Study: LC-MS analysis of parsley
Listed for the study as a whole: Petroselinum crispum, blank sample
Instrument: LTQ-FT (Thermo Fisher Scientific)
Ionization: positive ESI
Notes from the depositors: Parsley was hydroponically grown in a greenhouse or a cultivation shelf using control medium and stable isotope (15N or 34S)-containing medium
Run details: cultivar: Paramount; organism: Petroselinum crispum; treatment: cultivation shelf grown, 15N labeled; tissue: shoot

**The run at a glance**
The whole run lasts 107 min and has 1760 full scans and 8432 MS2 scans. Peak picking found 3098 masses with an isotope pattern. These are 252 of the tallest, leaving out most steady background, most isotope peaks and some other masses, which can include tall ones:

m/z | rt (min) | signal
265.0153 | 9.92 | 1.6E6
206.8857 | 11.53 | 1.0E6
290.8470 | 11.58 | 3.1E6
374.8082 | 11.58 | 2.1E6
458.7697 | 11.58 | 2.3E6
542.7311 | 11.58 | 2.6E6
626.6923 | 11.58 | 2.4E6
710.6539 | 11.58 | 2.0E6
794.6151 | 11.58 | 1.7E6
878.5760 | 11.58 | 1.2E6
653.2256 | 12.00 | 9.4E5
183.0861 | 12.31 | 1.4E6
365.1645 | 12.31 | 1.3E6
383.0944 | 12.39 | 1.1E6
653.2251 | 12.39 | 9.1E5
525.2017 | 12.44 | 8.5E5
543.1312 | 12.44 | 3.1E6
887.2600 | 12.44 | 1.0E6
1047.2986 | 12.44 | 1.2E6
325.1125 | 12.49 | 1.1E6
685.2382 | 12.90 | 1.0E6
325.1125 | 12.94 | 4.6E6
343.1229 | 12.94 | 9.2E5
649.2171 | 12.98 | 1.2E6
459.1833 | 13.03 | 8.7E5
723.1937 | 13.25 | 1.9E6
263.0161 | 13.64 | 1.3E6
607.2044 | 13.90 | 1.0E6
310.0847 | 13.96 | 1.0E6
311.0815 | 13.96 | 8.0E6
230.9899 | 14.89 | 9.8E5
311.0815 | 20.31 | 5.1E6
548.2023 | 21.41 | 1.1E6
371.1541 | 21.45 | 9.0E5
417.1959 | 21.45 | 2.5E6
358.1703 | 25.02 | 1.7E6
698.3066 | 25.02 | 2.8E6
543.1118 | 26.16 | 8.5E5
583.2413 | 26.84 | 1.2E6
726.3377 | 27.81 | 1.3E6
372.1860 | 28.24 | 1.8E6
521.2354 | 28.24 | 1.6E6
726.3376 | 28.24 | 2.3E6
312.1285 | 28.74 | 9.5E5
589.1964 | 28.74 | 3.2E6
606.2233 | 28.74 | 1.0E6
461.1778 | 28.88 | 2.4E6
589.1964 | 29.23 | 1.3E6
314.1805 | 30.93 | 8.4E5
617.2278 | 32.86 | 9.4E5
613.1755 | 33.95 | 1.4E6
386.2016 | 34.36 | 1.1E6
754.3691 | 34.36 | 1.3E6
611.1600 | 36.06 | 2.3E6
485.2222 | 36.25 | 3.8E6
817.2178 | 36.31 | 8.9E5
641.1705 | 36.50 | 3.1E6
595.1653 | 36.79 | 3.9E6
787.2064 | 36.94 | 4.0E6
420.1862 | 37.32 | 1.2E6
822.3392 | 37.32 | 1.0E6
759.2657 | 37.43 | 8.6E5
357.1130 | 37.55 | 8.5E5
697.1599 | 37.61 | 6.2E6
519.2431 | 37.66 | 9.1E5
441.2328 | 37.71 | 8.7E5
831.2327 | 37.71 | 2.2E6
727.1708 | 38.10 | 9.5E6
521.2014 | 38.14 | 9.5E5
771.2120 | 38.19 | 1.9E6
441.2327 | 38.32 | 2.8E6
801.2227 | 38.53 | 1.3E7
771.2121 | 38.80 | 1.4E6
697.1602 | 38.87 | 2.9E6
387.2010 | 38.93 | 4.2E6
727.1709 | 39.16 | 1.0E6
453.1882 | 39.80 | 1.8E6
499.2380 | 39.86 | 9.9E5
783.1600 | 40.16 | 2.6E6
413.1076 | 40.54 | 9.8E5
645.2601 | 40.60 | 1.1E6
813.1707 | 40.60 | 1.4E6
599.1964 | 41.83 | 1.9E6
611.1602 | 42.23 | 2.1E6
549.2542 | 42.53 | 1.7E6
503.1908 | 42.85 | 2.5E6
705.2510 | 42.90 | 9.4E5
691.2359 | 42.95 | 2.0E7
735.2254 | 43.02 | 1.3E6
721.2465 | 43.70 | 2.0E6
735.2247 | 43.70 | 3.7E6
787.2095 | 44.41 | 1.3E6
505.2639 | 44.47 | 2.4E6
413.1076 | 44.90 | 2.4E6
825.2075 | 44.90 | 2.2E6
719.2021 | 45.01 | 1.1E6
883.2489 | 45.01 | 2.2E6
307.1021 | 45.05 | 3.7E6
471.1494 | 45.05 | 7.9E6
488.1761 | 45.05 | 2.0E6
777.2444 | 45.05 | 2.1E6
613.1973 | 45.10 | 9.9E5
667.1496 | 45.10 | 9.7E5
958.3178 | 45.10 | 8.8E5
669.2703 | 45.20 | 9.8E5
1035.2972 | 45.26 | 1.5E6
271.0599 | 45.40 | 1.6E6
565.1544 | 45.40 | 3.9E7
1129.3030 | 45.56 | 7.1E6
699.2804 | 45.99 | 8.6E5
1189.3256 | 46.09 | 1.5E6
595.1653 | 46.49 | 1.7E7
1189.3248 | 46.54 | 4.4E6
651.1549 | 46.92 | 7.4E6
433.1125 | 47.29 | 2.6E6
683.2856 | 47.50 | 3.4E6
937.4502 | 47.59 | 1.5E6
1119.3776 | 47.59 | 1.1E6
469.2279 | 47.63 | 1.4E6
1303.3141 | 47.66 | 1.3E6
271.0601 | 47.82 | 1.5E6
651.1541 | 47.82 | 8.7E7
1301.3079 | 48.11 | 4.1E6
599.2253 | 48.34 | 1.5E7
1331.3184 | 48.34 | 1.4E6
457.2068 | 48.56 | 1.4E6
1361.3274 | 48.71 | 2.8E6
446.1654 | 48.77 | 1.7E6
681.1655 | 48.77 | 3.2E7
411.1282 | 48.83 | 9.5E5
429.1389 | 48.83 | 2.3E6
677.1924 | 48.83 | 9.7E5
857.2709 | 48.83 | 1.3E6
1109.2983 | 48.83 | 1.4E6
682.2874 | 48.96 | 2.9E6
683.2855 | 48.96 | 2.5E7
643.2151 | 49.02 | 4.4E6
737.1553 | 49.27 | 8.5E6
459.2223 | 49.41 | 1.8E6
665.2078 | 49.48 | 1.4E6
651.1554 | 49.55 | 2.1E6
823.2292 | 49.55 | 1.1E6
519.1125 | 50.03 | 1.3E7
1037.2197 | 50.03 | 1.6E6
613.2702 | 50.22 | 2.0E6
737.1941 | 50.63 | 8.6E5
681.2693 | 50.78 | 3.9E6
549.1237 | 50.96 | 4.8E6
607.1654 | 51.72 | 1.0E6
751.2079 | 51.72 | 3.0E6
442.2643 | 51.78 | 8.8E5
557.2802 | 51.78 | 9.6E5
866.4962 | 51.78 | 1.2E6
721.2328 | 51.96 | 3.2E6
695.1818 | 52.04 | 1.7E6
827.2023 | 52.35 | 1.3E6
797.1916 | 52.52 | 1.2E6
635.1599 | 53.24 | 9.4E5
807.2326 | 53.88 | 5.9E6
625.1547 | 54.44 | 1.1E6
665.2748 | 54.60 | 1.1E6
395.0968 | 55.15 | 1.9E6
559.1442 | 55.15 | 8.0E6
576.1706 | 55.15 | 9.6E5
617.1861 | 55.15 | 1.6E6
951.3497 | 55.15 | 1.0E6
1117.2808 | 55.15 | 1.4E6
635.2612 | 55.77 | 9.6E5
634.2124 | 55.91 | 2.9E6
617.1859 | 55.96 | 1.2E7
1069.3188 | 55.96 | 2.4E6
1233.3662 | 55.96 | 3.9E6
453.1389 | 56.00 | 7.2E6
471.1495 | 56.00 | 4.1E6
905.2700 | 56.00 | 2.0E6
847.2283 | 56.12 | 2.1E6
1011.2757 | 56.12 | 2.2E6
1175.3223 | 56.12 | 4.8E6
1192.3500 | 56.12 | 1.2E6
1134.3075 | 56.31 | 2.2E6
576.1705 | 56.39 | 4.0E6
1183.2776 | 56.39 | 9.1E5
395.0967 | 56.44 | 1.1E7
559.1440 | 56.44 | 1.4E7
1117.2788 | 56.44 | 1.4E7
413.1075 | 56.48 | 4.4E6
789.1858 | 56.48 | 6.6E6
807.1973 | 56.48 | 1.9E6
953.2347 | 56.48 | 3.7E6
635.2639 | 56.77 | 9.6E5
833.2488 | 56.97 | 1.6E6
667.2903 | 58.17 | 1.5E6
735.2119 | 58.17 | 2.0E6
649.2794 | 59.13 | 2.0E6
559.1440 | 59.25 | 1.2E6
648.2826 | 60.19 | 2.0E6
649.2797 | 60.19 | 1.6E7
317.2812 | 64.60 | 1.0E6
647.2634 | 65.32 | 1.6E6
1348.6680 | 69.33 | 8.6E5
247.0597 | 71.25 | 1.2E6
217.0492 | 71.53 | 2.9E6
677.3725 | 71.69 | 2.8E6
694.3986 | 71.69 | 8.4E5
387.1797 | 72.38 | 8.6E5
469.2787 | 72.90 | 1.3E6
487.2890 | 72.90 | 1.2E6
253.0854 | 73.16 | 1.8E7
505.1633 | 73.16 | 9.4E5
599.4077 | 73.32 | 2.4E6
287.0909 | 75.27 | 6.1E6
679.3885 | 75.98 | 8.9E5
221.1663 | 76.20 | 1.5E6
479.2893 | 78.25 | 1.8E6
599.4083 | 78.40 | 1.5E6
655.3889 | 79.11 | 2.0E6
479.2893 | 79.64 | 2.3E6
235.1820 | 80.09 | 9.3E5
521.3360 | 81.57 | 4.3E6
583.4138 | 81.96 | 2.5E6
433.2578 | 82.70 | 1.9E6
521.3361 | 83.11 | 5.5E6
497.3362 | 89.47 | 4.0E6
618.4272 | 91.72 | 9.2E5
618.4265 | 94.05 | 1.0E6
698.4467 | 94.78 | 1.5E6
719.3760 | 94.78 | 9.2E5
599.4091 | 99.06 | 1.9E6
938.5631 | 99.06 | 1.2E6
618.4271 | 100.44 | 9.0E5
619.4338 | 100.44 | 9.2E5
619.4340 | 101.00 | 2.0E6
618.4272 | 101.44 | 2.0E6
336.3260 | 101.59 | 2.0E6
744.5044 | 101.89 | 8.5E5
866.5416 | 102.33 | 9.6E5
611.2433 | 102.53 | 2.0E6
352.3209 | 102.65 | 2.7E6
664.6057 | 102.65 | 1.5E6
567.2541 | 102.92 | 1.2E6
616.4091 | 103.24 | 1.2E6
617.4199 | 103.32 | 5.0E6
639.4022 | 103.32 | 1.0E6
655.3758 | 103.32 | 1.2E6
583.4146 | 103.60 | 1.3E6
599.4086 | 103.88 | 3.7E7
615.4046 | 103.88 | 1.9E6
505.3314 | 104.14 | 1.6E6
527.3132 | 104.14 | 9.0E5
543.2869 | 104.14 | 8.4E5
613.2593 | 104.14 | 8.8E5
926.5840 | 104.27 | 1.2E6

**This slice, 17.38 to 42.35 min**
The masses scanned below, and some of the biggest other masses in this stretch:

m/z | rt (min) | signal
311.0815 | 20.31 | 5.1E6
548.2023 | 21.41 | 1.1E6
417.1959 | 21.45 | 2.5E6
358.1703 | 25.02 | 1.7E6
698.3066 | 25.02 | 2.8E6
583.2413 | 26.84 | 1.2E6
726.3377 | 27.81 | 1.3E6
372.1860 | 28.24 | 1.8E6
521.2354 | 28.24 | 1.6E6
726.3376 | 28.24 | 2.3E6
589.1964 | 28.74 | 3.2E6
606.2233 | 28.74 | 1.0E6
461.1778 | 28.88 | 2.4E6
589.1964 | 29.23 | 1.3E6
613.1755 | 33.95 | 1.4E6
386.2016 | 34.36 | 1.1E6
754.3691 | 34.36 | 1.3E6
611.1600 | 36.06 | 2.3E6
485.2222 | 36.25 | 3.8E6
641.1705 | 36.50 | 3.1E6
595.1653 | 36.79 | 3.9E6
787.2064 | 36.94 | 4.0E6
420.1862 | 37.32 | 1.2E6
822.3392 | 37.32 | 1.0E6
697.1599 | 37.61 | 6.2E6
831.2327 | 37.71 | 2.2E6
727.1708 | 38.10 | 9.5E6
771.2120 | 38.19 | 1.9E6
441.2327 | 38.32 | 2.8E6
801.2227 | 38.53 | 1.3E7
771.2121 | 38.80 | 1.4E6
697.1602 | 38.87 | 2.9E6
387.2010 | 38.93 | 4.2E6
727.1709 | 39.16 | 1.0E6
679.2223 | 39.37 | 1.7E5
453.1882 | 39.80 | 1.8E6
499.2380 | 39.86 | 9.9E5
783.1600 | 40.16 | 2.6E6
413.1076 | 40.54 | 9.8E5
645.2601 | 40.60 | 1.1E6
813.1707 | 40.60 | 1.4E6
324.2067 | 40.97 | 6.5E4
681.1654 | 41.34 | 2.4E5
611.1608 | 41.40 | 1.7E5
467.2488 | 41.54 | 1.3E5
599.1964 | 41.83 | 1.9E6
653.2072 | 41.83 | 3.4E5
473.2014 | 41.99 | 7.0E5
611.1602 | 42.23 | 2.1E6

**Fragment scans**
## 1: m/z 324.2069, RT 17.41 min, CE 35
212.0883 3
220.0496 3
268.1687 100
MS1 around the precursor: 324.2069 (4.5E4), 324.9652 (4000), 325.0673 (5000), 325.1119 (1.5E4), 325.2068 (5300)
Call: Ion formula probably C20H26N3O+.
Peak assignments: m/z 268.1687 C18H22NO+ (C2H4N2 lost)

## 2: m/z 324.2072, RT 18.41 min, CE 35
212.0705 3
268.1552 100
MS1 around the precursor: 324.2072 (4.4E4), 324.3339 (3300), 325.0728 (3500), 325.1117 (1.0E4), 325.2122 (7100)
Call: Ion formula probably C20H26N3O+. This scan alone may not settle the call.

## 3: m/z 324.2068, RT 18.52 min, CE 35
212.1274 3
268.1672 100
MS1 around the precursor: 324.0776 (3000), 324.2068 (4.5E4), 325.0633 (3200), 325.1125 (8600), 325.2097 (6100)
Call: Ion formula probably C20H26N3O+. This scan alone may not settle the call.

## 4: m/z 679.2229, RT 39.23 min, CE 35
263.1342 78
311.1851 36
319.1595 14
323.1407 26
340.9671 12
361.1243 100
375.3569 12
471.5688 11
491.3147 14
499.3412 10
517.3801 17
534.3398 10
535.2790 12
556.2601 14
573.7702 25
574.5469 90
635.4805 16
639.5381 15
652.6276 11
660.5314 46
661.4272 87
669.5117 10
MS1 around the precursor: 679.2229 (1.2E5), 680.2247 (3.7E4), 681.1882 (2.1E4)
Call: Ion formula probably C30H40NaO16+. This scan alone may not settle the call. Some main peaks are unassigned, so the spectrum may be mixed.

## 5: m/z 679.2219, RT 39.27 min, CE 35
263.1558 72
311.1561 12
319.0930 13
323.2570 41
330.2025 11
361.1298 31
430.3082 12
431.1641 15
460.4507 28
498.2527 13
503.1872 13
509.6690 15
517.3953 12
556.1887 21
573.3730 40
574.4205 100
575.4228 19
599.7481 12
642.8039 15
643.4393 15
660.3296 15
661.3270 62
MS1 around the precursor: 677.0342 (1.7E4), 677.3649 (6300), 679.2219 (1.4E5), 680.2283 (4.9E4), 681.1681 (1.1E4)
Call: Ion formula probably C30H40NaO16+. This scan alone may not settle the call. Some main peaks are unassigned, so the spectrum may be mixed.

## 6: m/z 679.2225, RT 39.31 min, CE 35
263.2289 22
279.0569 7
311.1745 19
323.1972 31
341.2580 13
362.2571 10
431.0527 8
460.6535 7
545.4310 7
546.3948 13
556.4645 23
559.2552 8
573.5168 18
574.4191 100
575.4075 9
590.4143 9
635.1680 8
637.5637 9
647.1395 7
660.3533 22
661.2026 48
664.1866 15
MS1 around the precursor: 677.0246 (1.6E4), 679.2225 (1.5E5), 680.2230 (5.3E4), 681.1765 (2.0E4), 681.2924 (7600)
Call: Ion formula probably C30H40NaO16+. This scan alone may not settle the call. Some main peaks are unassigned, so the spectrum may be mixed.

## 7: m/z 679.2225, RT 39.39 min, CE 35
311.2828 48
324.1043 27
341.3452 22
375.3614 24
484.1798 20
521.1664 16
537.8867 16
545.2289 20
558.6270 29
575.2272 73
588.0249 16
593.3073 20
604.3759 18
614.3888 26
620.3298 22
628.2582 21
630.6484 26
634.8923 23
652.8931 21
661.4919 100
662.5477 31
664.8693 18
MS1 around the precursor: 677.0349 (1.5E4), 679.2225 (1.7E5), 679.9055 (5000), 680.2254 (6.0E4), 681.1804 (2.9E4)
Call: Ion formula probably C30H40NaO16+. This scan alone may not settle the call. Some main peaks are unassigned, so the spectrum may be mixed.

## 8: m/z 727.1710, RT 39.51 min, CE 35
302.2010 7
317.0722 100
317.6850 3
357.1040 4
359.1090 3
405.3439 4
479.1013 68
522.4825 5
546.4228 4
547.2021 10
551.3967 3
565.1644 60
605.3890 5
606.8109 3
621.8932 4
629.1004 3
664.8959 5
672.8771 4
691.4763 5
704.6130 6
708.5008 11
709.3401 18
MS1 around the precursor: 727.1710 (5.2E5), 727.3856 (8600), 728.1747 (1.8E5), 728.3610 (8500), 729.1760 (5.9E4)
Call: Ion formula probably C31H35O20+.
Peak assignments: m/z 317.0722 C9H17O12+; m/z 479.1013 C18H23O15+

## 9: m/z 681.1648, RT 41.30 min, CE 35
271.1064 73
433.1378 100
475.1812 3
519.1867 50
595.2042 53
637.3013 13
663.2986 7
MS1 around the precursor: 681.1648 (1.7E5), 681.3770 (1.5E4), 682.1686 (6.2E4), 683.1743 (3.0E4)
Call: Ranked ion formulas (unconfirmed): C41H27F2N2O4S+ 0.30. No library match.

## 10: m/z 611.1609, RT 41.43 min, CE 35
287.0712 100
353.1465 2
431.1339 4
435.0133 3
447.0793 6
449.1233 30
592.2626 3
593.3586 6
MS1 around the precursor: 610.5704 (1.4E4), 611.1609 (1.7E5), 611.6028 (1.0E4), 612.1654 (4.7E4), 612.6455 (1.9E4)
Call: Ion formula probably C27H31O16+.
Peak assignments: m/z 287.0712 C19H11O3+; m/z 431.1339 C22H23O9+ (C5H8O7 lost); m/z 449.1233 C25H21O8+

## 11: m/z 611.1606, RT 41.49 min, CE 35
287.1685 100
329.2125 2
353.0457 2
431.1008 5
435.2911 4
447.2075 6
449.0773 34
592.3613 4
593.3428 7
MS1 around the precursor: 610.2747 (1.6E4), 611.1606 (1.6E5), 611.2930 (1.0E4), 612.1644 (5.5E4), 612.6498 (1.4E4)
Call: Ion formula probably C27H31O16+. This scan alone may not settle the call. Some main peaks are unassigned, so the spectrum may be mixed.

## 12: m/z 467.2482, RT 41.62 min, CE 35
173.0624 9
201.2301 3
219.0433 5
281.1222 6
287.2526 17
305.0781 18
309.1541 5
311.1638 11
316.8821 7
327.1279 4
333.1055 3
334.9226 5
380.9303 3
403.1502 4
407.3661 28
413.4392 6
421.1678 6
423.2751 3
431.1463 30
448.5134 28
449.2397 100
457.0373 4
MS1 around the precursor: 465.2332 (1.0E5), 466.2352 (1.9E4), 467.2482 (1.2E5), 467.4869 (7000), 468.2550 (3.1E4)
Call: Ranked ion formulas (unconfirmed): C21H39O11+ 0.68. Top candidate: [M+H]+ of C21H38O11. Under C21H39O11+: assigned ions: 449.2397 C21H37O10+, 327.1279 C12H23O10+, 309.1541 C13H25O8+, 281.1222 C11H21O8+. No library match.

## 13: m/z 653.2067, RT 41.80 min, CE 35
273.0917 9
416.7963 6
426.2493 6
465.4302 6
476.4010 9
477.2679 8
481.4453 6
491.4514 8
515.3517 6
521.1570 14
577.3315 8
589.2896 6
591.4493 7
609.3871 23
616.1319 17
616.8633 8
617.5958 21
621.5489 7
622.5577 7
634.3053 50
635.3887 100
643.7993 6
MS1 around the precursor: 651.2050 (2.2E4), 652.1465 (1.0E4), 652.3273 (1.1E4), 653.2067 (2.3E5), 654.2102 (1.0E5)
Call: Ion formula probably C30H37O16+. This scan alone may not settle the call. Some main peaks are unassigned, so the spectrum may be mixed.

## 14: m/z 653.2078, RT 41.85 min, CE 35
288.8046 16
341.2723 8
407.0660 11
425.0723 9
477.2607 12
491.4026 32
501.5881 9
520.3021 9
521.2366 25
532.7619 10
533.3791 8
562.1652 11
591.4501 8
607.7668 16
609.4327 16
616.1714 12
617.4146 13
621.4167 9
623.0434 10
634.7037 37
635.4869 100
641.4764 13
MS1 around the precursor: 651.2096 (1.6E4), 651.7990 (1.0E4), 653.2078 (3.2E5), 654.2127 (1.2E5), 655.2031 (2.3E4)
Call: Ion formula probably C30H37O16+. Some main peaks are unassigned, so the spectrum may be mixed.

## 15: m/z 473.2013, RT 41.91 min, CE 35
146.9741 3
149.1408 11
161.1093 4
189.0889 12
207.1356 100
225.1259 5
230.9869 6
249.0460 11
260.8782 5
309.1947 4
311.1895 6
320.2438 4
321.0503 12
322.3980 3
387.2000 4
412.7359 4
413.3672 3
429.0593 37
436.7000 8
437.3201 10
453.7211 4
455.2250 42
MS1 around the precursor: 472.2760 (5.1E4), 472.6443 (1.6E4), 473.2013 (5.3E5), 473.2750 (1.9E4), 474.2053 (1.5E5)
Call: Ion formula probably C22H33O11+. Some main peaks are unassigned, so the spectrum may be mixed.

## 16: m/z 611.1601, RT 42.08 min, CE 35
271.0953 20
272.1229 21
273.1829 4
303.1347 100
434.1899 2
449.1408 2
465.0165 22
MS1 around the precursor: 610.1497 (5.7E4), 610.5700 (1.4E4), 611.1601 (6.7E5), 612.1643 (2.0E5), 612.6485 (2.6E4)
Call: Ion formula probably C27H31O16+. This scan alone may not settle the call. Some main peaks are unassigned, so the spectrum may be mixed.

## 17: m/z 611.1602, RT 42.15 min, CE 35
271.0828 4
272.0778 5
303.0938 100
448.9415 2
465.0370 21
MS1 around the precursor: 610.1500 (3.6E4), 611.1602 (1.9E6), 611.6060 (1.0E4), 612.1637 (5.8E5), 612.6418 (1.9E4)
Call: Ion formula probably C27H31O16+. This scan alone may not settle the call.

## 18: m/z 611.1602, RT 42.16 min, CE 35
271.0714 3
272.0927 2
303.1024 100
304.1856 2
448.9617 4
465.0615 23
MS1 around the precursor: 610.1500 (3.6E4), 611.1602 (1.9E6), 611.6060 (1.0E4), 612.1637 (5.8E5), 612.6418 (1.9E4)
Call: The ion is C27H31O16+.
Peak assignments: m/z 303.1024 C20H15O3+

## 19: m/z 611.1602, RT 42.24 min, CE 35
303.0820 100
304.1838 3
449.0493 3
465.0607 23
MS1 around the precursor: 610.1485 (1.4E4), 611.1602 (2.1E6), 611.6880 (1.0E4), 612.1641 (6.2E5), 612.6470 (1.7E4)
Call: Ion formula probably C27H31O16+. This scan alone may not settle the call.

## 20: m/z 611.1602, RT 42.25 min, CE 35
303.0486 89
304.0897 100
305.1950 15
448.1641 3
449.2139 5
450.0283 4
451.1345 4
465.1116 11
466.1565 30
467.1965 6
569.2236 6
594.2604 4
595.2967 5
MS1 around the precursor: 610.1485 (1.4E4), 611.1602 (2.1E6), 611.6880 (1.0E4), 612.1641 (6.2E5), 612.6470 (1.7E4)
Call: Ion formula probably C27H31O16+.
Peak assignments: m/z 303.0486 C15H11O7+; m/z 304.0897 C23H12O+•

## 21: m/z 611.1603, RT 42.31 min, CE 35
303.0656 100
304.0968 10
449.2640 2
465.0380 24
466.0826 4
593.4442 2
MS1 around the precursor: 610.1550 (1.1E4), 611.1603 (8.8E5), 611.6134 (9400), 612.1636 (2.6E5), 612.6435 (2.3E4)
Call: Ion formula probably C27H31O16+. This scan alone may not settle the call.
Peak assignments: m/z 303.0656 C19H11O4+

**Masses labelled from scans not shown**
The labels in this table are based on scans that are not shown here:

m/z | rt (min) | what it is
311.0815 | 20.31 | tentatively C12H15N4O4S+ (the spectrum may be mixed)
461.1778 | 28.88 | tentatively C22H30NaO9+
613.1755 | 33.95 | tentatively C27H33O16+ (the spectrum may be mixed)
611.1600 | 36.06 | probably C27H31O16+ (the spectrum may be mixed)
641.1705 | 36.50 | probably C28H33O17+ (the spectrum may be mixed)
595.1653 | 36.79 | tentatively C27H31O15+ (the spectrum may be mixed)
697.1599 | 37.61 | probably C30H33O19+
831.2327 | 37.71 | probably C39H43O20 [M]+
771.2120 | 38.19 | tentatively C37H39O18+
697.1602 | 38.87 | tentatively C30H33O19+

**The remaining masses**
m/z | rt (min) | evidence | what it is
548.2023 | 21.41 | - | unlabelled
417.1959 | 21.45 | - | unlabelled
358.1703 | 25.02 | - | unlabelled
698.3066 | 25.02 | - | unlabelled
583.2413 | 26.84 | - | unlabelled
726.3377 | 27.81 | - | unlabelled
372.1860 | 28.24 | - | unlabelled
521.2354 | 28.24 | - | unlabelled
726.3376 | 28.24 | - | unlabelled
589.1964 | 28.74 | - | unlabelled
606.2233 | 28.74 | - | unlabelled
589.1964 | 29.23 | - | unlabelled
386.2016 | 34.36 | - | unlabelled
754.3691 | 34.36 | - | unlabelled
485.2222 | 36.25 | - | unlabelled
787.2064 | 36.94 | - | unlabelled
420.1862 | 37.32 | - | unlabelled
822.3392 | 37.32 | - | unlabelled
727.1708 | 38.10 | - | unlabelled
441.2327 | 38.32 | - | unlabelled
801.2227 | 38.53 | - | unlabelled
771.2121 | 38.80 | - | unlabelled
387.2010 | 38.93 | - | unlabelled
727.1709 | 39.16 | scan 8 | tentatively C31H35O20+
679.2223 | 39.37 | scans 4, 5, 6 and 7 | tentatively C30H40NaO16+ (the spectrum may be mixed)
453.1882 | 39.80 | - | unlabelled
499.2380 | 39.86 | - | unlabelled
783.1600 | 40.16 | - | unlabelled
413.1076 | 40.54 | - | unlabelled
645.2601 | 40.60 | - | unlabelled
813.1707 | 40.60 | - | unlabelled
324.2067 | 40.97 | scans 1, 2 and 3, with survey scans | probably an isotope peak of 323.2063, and not the ion that its scan alone suggests
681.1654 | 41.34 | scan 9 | unlabelled
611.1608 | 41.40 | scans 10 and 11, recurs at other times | tentatively C27H31O16+ (perhaps background, or a peak's tail)
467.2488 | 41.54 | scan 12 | unlabelled
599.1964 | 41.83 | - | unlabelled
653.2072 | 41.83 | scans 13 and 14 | tentatively C30H37O16+ (the spectrum may be mixed)
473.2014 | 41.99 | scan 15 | tentatively C22H33O11+ (the spectrum may be mixed)
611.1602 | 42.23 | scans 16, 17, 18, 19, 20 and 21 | tentatively C27H31O16+ (the spectrum may be mixed)